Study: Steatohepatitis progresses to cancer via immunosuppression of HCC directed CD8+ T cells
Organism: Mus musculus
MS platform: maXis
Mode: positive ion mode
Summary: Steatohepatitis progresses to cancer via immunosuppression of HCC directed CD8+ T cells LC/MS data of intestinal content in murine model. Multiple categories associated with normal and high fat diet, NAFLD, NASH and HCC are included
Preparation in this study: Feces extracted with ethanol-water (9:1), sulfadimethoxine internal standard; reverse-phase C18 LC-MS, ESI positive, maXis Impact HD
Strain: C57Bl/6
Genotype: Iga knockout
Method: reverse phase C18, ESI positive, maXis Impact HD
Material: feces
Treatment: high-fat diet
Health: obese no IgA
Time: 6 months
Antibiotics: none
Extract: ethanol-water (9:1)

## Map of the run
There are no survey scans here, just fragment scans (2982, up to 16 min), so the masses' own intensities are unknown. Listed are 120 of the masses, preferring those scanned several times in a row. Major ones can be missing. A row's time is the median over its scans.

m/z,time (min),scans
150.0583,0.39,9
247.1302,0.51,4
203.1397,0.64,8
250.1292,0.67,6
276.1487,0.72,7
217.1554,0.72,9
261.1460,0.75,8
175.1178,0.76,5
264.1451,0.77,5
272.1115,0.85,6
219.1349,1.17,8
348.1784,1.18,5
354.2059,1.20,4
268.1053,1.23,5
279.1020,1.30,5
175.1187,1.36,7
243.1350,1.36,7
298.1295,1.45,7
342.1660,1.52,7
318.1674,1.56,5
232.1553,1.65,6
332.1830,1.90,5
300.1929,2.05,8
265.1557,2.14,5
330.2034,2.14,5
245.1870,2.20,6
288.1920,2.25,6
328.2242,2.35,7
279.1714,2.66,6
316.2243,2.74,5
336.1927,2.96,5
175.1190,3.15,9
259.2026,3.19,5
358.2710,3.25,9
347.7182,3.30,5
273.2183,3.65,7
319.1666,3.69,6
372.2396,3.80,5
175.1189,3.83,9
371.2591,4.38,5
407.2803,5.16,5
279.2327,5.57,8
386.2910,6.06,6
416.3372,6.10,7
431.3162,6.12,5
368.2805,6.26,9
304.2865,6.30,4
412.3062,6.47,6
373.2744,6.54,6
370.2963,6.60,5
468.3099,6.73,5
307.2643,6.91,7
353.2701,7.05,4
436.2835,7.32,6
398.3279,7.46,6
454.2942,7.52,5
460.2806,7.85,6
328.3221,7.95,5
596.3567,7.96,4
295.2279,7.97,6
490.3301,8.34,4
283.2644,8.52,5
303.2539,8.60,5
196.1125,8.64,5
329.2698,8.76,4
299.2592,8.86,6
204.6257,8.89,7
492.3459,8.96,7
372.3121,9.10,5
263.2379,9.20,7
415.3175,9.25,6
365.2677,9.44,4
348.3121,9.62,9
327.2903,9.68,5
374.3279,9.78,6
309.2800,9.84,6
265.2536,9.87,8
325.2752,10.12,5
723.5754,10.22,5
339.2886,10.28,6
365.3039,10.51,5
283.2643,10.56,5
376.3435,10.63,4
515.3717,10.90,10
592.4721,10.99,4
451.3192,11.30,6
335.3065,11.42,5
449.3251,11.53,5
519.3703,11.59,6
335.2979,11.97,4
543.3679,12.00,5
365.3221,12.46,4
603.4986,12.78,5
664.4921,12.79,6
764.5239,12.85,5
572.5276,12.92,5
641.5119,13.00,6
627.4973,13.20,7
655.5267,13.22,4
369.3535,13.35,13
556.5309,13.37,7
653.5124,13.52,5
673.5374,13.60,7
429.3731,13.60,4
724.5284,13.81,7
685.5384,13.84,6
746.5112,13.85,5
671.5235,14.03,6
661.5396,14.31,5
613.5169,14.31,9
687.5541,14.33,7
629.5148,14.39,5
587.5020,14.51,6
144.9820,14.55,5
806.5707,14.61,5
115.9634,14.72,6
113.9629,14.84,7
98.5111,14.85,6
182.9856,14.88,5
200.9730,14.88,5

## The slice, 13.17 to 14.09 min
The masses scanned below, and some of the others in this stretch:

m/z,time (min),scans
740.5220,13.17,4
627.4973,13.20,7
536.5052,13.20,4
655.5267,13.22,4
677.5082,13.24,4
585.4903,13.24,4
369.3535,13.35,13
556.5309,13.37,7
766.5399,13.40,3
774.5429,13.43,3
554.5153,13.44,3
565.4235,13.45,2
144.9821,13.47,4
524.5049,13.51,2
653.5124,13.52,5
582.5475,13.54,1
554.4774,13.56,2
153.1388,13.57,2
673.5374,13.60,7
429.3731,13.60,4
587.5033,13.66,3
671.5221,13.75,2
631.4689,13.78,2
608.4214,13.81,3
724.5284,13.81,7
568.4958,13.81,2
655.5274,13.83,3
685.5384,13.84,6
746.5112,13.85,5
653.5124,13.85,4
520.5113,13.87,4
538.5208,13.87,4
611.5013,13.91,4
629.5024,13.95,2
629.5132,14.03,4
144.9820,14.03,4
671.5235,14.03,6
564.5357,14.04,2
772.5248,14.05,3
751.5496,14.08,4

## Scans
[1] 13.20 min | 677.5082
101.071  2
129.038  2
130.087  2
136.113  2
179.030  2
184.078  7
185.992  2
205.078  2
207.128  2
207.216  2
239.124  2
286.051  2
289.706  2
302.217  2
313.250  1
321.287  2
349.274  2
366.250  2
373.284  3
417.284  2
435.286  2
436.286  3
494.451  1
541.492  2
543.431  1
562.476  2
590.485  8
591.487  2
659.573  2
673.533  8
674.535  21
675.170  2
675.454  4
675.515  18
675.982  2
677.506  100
Best ion formula, uncertain: C37H70N2NaO7+. This ion alone may not settle the call.

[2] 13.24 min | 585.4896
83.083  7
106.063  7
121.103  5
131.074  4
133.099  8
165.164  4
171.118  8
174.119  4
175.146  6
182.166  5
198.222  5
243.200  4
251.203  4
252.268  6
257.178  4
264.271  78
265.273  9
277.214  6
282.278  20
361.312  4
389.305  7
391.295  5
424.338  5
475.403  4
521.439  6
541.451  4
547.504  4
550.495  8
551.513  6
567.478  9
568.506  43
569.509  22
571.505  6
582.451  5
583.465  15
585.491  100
Neutral losses: H2O to 567.478. Best ion formula, uncertain: C38H65O4+. Much of the strong signal is not assigned to this ion.

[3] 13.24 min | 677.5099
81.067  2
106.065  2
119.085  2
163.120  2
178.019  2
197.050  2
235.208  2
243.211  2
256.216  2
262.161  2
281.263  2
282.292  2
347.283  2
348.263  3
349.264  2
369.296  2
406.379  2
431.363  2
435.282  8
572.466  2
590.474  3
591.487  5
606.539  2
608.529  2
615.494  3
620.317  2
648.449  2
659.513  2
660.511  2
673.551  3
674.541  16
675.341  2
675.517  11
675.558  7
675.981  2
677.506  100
Best ion formula, uncertain: C37H70N2NaO7+. This ion alone may not settle the call.

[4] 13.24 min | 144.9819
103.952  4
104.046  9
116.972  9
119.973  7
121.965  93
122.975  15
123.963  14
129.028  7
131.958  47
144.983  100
Likely inorganic or metal-containing ion. (p = 0.80)

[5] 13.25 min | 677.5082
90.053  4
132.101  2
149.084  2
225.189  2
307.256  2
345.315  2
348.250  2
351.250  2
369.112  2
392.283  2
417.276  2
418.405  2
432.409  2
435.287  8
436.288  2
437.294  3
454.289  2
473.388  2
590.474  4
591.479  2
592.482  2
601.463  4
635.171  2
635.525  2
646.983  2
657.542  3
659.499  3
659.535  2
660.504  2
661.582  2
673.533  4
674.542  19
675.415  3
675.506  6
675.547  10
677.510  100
Best ion formula, uncertain: C37H70N2NaO7+. This ion alone may not settle the call.

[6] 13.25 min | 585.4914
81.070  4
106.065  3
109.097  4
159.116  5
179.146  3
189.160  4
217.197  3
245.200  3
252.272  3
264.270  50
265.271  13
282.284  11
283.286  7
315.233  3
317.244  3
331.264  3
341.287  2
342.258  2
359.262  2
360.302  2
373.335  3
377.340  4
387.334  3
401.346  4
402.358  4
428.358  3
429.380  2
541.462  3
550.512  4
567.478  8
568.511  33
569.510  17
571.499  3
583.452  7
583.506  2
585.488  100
Neutral losses: H2O to 567.478. Best ion formula, uncertain: C38H65O4+. This scan alone may not settle the call. Much of the strong signal is not assigned to this ion.

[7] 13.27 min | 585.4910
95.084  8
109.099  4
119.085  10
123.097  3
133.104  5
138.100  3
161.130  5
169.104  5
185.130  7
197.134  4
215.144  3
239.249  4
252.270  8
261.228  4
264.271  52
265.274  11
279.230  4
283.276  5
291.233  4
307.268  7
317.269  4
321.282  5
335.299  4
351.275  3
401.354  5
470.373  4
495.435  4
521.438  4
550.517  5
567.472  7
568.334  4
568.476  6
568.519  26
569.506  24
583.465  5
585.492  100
Low-mass fragments fit 119.085 C9H11+. No formula scored well. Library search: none.

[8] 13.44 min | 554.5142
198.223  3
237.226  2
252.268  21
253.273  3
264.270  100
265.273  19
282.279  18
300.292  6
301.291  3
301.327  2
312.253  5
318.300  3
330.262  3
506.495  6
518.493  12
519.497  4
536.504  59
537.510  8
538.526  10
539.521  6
C34H68NO4+; most likely C34H67NO4 as [M+H]+. No structure assigned. (p = 0.97) Likely class: Organooxygen compounds.

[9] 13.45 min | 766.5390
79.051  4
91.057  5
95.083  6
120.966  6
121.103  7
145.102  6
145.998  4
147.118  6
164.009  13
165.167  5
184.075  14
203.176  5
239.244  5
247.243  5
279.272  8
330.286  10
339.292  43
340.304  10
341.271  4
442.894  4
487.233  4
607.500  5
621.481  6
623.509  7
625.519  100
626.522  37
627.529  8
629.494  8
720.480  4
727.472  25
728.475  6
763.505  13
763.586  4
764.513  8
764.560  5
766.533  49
The ion is C43H77NO8P+. (p = 0.99) Likely class: Glycerophospholipids.

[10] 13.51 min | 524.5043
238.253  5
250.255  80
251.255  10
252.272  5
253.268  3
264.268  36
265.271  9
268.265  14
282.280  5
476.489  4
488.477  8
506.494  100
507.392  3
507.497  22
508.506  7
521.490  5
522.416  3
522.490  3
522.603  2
Fragments are those of a ceramide. Mass fits Cer 18:1;O2/15:0, C33H65NO3, as [M+H]+.

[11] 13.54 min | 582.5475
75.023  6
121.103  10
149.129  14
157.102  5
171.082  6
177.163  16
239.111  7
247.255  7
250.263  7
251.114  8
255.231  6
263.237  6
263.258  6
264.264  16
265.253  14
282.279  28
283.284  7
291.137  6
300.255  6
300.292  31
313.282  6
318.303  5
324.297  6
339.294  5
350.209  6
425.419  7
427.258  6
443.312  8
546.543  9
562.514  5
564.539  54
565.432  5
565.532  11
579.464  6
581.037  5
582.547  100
The ion is C36H72NO4+.

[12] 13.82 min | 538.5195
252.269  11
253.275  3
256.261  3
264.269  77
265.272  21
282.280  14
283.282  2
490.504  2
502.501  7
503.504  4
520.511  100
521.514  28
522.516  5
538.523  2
Level 3: Cer 18:1;O2/16:0 | C34H67NO3 | [M+H]+.

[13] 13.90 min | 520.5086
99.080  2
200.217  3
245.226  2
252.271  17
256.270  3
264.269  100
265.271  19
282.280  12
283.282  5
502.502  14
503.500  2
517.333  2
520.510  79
Comes out with scan 12, and the two masses fit one molecule, C34H67NO3, as [M+H]+ there and [M+H-H2O]+ here. That would make the ion C34H66NO2+.

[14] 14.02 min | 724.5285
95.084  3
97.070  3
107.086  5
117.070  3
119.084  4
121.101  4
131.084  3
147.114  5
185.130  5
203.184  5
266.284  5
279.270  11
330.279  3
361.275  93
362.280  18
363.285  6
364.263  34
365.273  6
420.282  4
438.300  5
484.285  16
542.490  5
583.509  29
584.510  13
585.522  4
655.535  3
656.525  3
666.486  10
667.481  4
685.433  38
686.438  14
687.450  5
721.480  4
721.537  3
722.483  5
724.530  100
Neutral losses: C2H8NO4P to 583.509. C41H75NO7P+; most likely C41H74NO7P as [M+H]+. No structure assigned. (p = 0.97) Likely class: Glycerophospholipids.

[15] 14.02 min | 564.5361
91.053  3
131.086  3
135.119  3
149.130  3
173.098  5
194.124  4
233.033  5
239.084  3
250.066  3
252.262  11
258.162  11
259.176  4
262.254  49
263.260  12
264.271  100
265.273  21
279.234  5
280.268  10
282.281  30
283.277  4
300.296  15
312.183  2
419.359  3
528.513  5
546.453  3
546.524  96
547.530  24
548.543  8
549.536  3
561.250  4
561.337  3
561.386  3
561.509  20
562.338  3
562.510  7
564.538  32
Neutral losses: H2O to 546.524. The ion is C36H70NO3+. This scan alone may not settle the call.

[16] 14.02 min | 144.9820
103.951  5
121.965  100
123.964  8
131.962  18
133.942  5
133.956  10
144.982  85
Likely inorganic or metal-containing ion. (p = 0.80)

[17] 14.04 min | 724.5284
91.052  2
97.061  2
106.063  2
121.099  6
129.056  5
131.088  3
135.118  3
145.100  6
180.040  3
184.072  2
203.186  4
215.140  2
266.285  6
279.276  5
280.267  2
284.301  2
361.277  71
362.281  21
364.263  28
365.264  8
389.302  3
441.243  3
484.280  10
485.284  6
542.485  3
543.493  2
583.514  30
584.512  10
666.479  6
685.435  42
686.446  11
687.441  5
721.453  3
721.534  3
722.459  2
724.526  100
C41H75NO7P+; most likely C41H74NO7P as [M+H]+. No structure assigned. (p = 0.96) Likely class: Glycerophospholipids.

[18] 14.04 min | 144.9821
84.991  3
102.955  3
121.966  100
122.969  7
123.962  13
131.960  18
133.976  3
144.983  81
Likely inorganic or metal-containing ion. (p = 0.80)

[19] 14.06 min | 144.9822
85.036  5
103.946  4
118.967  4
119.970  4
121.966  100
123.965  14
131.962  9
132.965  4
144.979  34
Likely inorganic or metal-containing ion. (p = 0.80)

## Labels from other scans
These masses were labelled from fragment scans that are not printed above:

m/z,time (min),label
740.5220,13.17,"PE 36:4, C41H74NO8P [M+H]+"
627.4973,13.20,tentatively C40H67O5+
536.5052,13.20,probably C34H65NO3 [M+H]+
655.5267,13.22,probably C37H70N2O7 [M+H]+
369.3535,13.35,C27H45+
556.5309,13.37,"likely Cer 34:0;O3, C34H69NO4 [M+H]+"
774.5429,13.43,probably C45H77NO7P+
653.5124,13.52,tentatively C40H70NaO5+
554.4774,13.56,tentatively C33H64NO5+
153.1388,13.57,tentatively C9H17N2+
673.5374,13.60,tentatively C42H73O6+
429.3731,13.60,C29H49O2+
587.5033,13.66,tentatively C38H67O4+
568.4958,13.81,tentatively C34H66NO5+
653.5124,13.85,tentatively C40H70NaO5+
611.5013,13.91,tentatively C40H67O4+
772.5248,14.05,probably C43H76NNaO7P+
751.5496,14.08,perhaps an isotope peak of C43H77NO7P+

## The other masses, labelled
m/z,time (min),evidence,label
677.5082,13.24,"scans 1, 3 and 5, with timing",probably [M+Na]+ of the molecule that gives 655.5267 (C37H70N2O7)
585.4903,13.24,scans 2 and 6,tentatively C38H65O4+ (the spectrum may be mixed)
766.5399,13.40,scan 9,C43H77NO8P+
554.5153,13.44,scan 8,probably C34H67NO4 [M+H]+
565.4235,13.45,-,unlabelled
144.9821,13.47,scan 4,probably an inorganic or metal-containing ion
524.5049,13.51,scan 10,"Cer 18:1;O2/15:0, C33H65NO3 [M+H]+"
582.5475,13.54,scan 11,probably C36H72NO4+
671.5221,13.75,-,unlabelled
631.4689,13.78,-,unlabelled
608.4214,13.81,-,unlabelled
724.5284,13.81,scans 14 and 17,probably C41H74NO7P [M+H]+
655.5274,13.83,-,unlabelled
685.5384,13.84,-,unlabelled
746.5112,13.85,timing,probably [M+Na]+ of the molecule that gives 724.5284 (C41H74NO7P)
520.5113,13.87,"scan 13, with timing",probably [M+H-H2O]+ of the molecule that gives 538.5208 (Cer 18:1;O2/16:0)
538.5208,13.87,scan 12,"Cer 18:1;O2/16:0, C34H67NO3 [M+H]+"
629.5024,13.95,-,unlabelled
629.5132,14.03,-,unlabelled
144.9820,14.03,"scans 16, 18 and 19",probably an inorganic or metal-containing ion
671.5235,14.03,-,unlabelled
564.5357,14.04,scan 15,probably C36H70NO3+

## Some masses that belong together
- At 13.22 min, 2 masses probably come from one molecule, C37H70N2O7: 655.5267 [M+H]+ and 677.5082 [M+Na]+.
- At 13.81 min, 2 masses probably come from one molecule, C41H74NO7P: 724.5284 [M+H]+ and 746.5112 [M+Na]+.
- At 13.87 min, 2 masses probably come from one molecule, Cer 18:1;O2/16:0 (C34H67NO3): 538.5208 [M+H]+ and 520.5113 [M+H-H2O]+.